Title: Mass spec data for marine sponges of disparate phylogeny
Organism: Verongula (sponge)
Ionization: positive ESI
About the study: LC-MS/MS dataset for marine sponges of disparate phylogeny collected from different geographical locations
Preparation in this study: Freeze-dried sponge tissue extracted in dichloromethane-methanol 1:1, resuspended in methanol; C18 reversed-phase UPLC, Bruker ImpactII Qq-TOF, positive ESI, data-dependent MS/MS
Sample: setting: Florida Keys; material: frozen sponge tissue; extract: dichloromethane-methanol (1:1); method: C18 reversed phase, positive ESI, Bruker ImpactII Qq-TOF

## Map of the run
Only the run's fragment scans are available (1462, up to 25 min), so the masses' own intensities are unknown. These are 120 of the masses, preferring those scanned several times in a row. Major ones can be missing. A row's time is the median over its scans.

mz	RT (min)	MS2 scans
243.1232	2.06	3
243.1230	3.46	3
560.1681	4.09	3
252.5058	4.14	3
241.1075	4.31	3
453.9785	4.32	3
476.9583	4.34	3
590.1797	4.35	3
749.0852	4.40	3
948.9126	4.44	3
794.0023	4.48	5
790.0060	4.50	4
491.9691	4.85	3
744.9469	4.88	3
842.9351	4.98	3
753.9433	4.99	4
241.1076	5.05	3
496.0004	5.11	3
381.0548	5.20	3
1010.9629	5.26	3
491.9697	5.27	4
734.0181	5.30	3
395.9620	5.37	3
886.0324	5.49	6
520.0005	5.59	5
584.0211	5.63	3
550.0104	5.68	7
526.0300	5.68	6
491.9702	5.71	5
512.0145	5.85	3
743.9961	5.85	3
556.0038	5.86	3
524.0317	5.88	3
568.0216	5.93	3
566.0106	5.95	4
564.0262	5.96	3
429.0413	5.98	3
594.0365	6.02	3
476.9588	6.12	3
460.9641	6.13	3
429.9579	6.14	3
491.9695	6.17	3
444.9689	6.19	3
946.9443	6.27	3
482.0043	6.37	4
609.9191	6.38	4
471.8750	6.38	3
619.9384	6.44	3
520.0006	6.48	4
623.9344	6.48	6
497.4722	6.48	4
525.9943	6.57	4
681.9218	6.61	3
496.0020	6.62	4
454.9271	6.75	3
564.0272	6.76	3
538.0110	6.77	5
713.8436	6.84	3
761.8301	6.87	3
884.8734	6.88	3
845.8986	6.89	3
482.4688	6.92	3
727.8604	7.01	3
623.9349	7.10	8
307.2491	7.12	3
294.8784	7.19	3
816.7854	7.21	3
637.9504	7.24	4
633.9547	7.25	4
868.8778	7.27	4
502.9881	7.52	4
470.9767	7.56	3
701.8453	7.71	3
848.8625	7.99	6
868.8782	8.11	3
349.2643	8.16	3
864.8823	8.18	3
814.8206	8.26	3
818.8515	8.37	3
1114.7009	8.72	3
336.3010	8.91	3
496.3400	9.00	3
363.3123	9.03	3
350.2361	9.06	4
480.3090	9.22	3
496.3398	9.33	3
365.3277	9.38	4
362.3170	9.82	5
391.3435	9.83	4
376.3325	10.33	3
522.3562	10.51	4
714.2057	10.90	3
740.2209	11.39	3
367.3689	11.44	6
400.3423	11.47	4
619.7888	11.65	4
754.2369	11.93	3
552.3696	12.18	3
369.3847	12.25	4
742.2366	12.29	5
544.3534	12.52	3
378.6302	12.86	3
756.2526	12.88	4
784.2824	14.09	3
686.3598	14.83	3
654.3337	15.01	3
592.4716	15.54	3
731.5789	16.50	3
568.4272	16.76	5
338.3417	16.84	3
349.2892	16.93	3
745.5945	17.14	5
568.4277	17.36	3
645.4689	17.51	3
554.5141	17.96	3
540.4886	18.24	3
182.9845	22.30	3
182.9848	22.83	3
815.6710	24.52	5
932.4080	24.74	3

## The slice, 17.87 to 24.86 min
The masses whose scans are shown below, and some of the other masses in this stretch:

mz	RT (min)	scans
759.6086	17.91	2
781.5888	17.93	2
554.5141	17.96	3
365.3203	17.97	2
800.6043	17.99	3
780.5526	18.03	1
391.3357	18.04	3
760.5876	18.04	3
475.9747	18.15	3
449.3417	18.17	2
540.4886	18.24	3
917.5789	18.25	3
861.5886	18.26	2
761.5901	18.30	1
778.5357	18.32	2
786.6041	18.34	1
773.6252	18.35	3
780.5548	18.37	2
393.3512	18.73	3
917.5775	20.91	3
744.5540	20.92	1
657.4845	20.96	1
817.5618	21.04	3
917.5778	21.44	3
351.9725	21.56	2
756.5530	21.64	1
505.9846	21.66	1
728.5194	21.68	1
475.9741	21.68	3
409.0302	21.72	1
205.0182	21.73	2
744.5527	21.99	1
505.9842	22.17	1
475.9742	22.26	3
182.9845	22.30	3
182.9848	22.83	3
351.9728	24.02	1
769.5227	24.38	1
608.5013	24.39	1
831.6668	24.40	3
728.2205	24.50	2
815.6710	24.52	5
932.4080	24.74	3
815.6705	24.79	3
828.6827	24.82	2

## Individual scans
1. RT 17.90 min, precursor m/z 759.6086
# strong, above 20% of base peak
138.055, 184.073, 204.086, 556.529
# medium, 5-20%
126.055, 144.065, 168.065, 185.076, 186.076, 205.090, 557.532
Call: Neutral losses: C8H13NO5 to 556.529. Small ions: 144.065 C6H10NO3+. Formula: undetermined. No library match.

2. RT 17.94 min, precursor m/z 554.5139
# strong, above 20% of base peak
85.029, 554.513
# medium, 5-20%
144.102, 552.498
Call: Likely the lipid CAR 27:0 (C34H67NO4, [M+H]+). Confidence 0.73.
Peak formulas, by exact mass:
- 554.513: precursor
- 144.102: C7H14NO2+
- 85.029: C4H5O2+

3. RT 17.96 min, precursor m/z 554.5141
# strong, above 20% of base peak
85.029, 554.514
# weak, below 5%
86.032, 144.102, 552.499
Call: Ion formula C34H68NO4+; adduct and structure open. Confidence 0.99.
Peak formulas, by exact mass:
- 554.514: precursor
- 144.102: C7H14NO2+
- 85.029: C4H5O2+

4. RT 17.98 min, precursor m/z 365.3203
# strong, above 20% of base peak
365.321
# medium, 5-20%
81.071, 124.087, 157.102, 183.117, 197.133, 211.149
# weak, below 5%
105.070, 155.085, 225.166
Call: Ion formula C27H41+; adduct and structure open. Confidence 0.91. Class: Steroids and steroid derivatives. A better scan would help confirm this.
Peak formulas, by exact mass:
- 365.321: precursor
- 211.149: C16H19+ (C11H22 lost)
- 197.133: C15H17+ (C12H24 lost)
- 183.117: C14H15+ (C13H26 lost)
- 157.102: C12H13+
- 155.085: C12H11+
- 105.070: C8H9+
- 81.071: C6H9+

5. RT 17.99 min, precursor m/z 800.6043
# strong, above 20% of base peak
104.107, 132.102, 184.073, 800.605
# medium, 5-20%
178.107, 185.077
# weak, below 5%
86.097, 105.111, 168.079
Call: Small ions: 132.102 C6H14NO2+, 104.107 C5H14NO+, 86.097 C5H12N+. Commonly read as 104.107 (choline), though other structures fit. Formula: undetermined. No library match.

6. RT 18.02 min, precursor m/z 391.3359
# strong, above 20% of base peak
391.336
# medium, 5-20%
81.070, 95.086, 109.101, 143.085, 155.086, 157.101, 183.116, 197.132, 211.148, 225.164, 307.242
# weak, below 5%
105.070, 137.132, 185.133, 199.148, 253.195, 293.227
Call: Tentative composition C29H43+. Confidence 0.76.
Peak formulas, by exact mass:
- 391.336: precursor
- 307.242: C23H31+ (C6H12 lost)
- 293.227: C22H29+ (C7H14 lost)
- 253.195: C19H25+ (C10H18 lost)
- 225.164: C17H21+ (C12H22 lost)
- 211.148: C16H19+ (C13H24 lost)
- 199.148: C15H19+ (C14H24 lost)
- 197.132: C15H17+ (C14H26 lost)
- 185.133: C14H17+
- 157.101: C12H13+
- 155.086: C12H11+
- 143.085: C11H11+
- 137.132: C10H17+
- 109.101: C8H13+
- 105.070: C8H9+
- 95.086: C7H11+
- 81.070: C6H9+

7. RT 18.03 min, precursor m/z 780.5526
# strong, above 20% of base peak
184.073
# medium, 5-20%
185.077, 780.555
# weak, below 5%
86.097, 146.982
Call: Ion C44H79NO8P+, likely [M+H]+ of C44H78NO8P; structure open. Confidence 0.99. Class: Glycerophospholipids.
Peak formulas, by exact mass:
- 780.555: precursor
- 184.073: C5H15NO4P+
- 86.097: C5H12N+

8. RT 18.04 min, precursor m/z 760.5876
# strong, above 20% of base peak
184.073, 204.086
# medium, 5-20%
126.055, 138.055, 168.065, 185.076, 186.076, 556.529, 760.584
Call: [M+H]+ of PC 34:1, C42H82NO8P (rule-based lipid annotation).
Peak formulas, by exact mass:
- 760.584: precursor
- 556.529: C34H70NO4+
- 204.086: C8H14NO5+
- 168.065: C8H10NO3+
- 138.055: C7H8NO2+
- 126.055: C6H8NO2+

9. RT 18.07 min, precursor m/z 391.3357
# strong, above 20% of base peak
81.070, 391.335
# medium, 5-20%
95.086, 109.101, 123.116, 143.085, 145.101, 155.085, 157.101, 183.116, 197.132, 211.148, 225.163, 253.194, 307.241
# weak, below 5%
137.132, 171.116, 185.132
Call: Tentative composition C29H43+. Confidence 0.76.
Peak formulas, by exact mass:
- 391.335: precursor
- 307.241: C23H31+ (C6H12 lost)
- 225.163: C17H21+ (C12H22 lost)
- 211.148: C16H19+ (C13H24 lost)
- 185.132: C14H17+
- 183.116: C14H15+
- 171.116: C13H15+
- 157.101: C12H13+
- 155.085: C12H11+
- 145.101: C11H13+
- 143.085: C11H11+
- 137.132: C10H17+
- 123.116: C9H15+
- 109.101: C8H13+
- 95.086: C7H11+
- 81.070: C6H9+

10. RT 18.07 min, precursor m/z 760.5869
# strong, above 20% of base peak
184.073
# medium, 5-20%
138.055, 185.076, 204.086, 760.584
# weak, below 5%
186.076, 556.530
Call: Fragments are those of a phosphatidylcholine. Mass fits PC 34:1, C42H82NO8P, as [M+H]+.
Peak formulas, by exact mass:
- 760.584: precursor
- 556.530: C34H70NO4+
- 204.086: C8H14NO5+
- 184.073: C5H15NO4P+
- 138.055: C7H8NO2+

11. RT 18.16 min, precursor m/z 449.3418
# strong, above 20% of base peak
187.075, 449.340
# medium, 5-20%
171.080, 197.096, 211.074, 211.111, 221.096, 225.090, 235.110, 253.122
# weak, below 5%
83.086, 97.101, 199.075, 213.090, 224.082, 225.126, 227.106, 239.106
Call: Small ions: 97.101 C7H13+, 83.086 C6H11+. Formula: undetermined. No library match.

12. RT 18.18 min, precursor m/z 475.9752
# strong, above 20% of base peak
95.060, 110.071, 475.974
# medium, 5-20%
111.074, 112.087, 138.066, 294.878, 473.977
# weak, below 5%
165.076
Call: Small ions: 138.066 C6H8N3O+, 112.087 C5H10N3+, 110.071 C5H8N3+, 95.060 C5H7N2+. Commonly read as 110.071 (histidine immonium), though other structures fit. Formula: undetermined. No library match.

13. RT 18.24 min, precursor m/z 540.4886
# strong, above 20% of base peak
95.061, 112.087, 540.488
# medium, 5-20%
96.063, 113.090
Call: Ion formula C35H62N3O+; adduct and structure open. Confidence 0.99.
Peak formulas, by exact mass:
- 540.488: precursor
- 112.087: C5H10N3+
- 95.061: C5H7N2+

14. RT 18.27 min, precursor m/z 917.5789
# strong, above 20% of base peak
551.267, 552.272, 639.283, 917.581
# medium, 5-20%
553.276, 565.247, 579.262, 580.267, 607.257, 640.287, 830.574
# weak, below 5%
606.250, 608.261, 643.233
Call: Tentative composition C56H77N4O7+. Confidence 0.68.
Peak formulas, by exact mass:
- 917.581: precursor
- 639.283: C36H39N4O7+
- 607.257: C35H35N4O6+
- 606.250: C37H36NO7+
- 579.262: C34H35N4O5+
- 565.247: C33H33N4O5+
- 552.272: C30H38N3O7+
- 551.267: C33H35N4O4+
Ranked candidates for C56H76N4O7 [M+H]+:
- C=Cc1c(C)c2cc3nc(c4c5nc(cc6[nH]c(cc1[nH]2)c(C)c6CC)C(C)=C5C(=O)OC4(OC)C(=O)OC)C(CCC(=O)OCC=C(C)CCCC(C)CCCC(C)CCCC(C)C)C3C: 0.08
- C=Cc1c2[nH]c(c1C)C=C1N=C(C(=C(O)C(=O)OC)C3=NC(=CC4=NC(=C2)C(C)=C4CC)C(C)=C3C(=O)OC)C(CCC(=O)OCC=C(C)CCCC(C)CCCC(C)CCCC(C)C)C1C: 0.06
- other: 0.86

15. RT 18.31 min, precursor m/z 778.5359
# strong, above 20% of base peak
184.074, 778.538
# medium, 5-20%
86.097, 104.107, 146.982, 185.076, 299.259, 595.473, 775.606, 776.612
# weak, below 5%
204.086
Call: Ion C44H77NO8P+, likely [M+H]+ of C44H76NO8P; structure open. Confidence 0.91.
Peak formulas, by exact mass:
- 778.538: precursor
- 299.259: C18H35O3+
- 204.086: C8H14NO5+
- 184.074: C5H15NO4P+
- 104.107: C5H14NO+
- 86.097: C5H12N+

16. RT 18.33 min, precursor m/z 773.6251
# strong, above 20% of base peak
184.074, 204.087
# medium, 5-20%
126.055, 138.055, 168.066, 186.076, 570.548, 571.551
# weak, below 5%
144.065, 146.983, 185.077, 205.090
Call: Neutral losses: C8H13NO5 to 570.548. Small ions: 168.066 C8H10NO3+. Formula: undetermined. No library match.

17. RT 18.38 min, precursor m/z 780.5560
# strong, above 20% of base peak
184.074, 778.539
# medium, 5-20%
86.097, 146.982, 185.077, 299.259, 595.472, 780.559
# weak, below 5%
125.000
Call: Ion C44H79NO8P+, likely [M+H]+ of C44H78NO8P; structure open. Confidence 0.97.
Peak formulas, by exact mass:
- 780.559: precursor
- 299.259: C18H35O3+
- 184.074: C5H15NO4P+
- 125.000: C2H6O4P+
- 86.097: C5H12N+

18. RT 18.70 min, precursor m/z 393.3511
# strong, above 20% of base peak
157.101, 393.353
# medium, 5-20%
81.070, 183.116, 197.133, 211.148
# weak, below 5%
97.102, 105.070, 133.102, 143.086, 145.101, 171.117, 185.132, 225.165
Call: Ion formula C29H45+; adduct and structure open. Confidence 0.99.
Peak formulas, by exact mass:
- 393.353: precursor
- 225.165: C17H21+ (C12H24 lost)
- 211.148: C16H19+ (C13H26 lost)
- 197.133: C15H17+ (C14H28 lost)
- 171.117: C13H15+
- 157.101: C12H13+
- 145.101: C11H13+
- 143.086: C11H11+
- 133.102: C10H13+
- 105.070: C8H9+
- 97.102: C7H13+
- 81.070: C6H9+
Ranked candidates for C29H44 [M+H]+:
- CCC(CCC(C)C1CCC2C3=C(CCC21C)C1(C)CC=CC=C1C=C3)C(C)C: 0.20
- other: 0.80

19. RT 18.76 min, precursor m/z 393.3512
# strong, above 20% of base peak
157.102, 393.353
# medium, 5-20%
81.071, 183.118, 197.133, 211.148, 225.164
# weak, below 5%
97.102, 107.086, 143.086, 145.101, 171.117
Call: Ion formula C29H45+; adduct and structure open. Confidence 0.99.
Peak formulas, by exact mass:
- 393.353: precursor
- 225.164: C17H21+ (C12H24 lost)
- 211.148: C16H19+ (C13H26 lost)
- 197.133: C15H17+ (C14H28 lost)
- 183.118: C14H15+
- 171.117: C13H15+
- 157.102: C12H13+
- 145.101: C11H13+
- 143.086: C11H11+
- 107.086: C8H11+
- 97.102: C7H13+
- 81.071: C6H9+
Ranked candidates for C29H44 [M+H]+:
- CCC(CCC(C)C1CCC2C3=C(CCC21C)C1(C)CC=CC=C1C=C3)C(C)C: 0.20
- other: 0.80

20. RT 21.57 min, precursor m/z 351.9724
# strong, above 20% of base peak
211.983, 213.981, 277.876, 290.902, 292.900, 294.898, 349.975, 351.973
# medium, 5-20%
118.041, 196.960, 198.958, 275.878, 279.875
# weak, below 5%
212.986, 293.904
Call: Likely inorganic or metal-containing ion. Confidence 0.80.

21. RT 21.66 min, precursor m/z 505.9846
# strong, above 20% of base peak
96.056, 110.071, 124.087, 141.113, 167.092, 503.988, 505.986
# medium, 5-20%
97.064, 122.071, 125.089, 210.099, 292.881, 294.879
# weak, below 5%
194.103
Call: Small ions: 141.113 C6H13N4+, 124.087 C6H10N3+, 122.071 C6H8N3+, 110.071 C5H8N3+, 96.056 C4H6N3+. Commonly read as 110.071 (histidine immonium), though other structures fit. Formula: undetermined. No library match.

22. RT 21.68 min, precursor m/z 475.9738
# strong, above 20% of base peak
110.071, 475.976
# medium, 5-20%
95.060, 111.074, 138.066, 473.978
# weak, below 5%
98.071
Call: Small ions: 138.066 C6H8N3O+, 110.071 C5H8N3+, 95.060 C5H7N2+. Commonly read as 110.071 (histidine immonium), though other structures fit. Formula: undetermined. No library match.

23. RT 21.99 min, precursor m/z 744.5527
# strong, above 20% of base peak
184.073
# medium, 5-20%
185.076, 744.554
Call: Tentative composition C41H79NO8P+.
Peak formulas, by exact mass:
- 744.554: precursor
- 184.073: C5H15NO4P+

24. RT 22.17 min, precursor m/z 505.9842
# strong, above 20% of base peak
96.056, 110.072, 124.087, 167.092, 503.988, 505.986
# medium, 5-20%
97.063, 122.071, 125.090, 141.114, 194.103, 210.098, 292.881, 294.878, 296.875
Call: Small ions: 141.114 C6H13N4+, 124.087 C6H10N3+, 122.071 C6H8N3+, 110.072 C5H8N3+, 96.056 C4H6N3+. Commonly read as 110.072 (histidine immonium), though other structures fit. Formula: undetermined. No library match.

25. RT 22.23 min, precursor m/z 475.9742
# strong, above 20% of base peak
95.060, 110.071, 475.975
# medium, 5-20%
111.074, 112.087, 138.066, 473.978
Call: Small ions: 112.087 C5H10N3+, 110.071 C5H8N3+, 95.060 C5H7N2+. Commonly read as 110.071 (histidine immonium), though other structures fit. Formula: undetermined. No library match.

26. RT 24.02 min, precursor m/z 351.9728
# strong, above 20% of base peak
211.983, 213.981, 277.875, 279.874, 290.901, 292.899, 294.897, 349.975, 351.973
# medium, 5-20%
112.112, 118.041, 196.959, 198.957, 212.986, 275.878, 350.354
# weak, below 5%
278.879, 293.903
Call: Likely inorganic or metal-containing ion. Confidence 0.80.

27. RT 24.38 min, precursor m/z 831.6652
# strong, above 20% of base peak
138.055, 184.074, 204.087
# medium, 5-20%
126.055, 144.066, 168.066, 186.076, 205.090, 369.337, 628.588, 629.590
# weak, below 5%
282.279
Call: Neutral losses: C8H13NO5 to 628.588. Small ions: 144.066 C6H10NO3+, 138.055 C7H8NO2+, 126.055 C6H8NO2+. Formula: undetermined. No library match.

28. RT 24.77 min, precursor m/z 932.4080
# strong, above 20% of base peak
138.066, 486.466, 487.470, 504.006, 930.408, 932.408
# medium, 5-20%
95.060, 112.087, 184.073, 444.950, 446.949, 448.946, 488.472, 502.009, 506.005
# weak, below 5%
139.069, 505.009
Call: Small ions: 138.066 C6H8N3O+, 112.087 C5H10N3+, 95.060 C5H7N2+. Formula: undetermined. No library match.

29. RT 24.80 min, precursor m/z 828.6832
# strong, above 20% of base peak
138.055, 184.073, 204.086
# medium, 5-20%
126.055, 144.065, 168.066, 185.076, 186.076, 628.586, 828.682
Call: ether phosphatidylcholine; PC O-40:2; C48H94NO7P; [M+H]+.
Peak formulas, by exact mass:
- 828.682: precursor
- 184.073: C5H15NO4P+
- 168.066: C8H10NO3+
- 144.065: C6H10NO3+
- 138.055: C7H8NO2+
- 126.055: C6H8NO2+

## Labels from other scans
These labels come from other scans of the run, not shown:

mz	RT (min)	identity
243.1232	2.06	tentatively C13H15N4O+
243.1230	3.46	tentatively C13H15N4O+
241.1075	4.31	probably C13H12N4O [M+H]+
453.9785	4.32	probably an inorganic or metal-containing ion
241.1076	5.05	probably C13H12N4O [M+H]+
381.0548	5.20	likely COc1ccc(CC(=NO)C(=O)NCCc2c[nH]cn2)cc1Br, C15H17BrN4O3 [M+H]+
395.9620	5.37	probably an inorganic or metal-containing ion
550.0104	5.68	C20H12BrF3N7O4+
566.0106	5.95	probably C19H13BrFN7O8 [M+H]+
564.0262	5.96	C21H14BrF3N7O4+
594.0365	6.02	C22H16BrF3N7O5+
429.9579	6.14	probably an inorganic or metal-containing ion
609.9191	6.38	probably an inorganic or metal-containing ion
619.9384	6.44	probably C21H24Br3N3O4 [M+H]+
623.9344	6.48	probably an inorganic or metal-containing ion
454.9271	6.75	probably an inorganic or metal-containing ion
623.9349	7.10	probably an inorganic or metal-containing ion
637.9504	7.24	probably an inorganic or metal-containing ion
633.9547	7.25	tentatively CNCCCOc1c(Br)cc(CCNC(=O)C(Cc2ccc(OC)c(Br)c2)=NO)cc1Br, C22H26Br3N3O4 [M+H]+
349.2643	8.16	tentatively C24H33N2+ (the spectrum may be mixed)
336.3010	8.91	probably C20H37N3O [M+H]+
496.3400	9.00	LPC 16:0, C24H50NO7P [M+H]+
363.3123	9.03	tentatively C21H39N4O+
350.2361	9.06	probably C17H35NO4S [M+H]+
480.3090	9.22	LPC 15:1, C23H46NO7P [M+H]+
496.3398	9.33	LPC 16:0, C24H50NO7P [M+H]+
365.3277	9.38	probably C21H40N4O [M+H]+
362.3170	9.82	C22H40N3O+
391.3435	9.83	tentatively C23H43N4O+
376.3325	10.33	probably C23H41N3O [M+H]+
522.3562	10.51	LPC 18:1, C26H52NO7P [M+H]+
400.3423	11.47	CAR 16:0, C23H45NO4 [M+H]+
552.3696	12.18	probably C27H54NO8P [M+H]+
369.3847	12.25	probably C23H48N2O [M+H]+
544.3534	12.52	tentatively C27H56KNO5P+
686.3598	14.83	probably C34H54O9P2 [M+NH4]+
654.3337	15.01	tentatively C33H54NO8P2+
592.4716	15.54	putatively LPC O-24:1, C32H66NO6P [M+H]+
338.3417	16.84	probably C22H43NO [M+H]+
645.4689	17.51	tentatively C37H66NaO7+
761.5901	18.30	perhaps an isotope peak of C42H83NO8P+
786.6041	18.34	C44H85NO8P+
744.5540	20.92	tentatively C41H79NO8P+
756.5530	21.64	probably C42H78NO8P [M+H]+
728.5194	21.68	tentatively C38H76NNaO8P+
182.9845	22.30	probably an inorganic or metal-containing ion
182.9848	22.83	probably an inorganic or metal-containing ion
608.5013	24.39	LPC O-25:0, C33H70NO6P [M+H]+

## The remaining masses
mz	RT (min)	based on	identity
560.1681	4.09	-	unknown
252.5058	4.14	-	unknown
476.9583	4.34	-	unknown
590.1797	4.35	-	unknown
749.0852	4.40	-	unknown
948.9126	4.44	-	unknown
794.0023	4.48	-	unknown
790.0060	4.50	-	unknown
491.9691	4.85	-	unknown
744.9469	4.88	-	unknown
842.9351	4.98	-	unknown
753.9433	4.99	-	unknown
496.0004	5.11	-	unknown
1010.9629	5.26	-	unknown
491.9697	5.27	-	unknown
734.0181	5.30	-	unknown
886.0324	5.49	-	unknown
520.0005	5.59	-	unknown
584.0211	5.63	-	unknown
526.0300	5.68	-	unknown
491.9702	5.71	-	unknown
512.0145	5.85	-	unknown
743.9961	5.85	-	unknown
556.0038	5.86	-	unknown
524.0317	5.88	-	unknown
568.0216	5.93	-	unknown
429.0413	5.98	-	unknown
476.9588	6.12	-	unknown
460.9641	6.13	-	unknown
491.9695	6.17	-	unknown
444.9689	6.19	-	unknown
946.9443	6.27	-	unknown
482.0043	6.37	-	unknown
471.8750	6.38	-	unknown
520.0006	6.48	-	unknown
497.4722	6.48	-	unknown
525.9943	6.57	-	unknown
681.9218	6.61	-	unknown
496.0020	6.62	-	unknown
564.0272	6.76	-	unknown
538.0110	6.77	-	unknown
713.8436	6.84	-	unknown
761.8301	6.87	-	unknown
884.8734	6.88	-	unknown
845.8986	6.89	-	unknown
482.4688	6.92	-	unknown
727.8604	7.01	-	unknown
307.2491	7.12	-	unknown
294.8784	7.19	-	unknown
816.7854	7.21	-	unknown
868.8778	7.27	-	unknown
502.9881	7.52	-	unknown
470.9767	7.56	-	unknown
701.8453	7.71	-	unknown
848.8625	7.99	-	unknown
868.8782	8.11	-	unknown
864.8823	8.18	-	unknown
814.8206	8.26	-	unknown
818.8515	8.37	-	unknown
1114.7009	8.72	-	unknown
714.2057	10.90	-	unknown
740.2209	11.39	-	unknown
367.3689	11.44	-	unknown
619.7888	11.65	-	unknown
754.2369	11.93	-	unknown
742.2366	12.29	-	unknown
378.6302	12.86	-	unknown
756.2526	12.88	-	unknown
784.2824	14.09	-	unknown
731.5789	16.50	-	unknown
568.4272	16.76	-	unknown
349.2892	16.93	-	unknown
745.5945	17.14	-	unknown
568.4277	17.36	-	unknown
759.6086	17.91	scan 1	unknown
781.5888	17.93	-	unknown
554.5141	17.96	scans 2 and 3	likely CAR 27:0, C34H67NO4 [M+H]+
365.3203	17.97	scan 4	probably C27H41+
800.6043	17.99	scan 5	unknown
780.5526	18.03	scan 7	probably C44H78NO8P [M+H]+
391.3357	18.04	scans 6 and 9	tentatively C29H43+
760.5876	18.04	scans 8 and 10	PC 34:1, C42H82NO8P [M+H]+
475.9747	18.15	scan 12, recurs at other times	unknown (perhaps background, or a peak's tail)
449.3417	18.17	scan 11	unknown
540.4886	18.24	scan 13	C35H62N3O+
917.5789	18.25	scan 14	tentatively C56H77N4O7+
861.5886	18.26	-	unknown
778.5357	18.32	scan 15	probably C44H76NO8P [M+H]+
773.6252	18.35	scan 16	unknown
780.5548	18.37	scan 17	probably C44H78NO8P [M+H]+
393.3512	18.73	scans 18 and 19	C29H45+
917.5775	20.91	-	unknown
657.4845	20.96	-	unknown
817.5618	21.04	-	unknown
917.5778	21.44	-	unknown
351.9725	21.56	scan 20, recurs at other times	probably an inorganic or metal-containing ion (perhaps background, or a peak's tail)
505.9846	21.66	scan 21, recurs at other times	unknown (perhaps background, or a peak's tail)
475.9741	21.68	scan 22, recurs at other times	unknown (perhaps background, or a peak's tail)
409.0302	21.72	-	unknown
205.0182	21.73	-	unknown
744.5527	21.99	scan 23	tentatively C41H79NO8P+
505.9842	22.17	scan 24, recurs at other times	unknown (perhaps background, or a peak's tail)
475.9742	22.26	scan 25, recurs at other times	unknown (perhaps background, or a peak's tail)
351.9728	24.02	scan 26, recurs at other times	probably an inorganic or metal-containing ion (perhaps background, or a peak's tail)
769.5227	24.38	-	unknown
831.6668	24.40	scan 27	unknown
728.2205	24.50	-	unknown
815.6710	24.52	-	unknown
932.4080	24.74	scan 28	unknown
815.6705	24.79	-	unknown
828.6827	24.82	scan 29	PC O-40:2, C48H94NO7P [M+H]+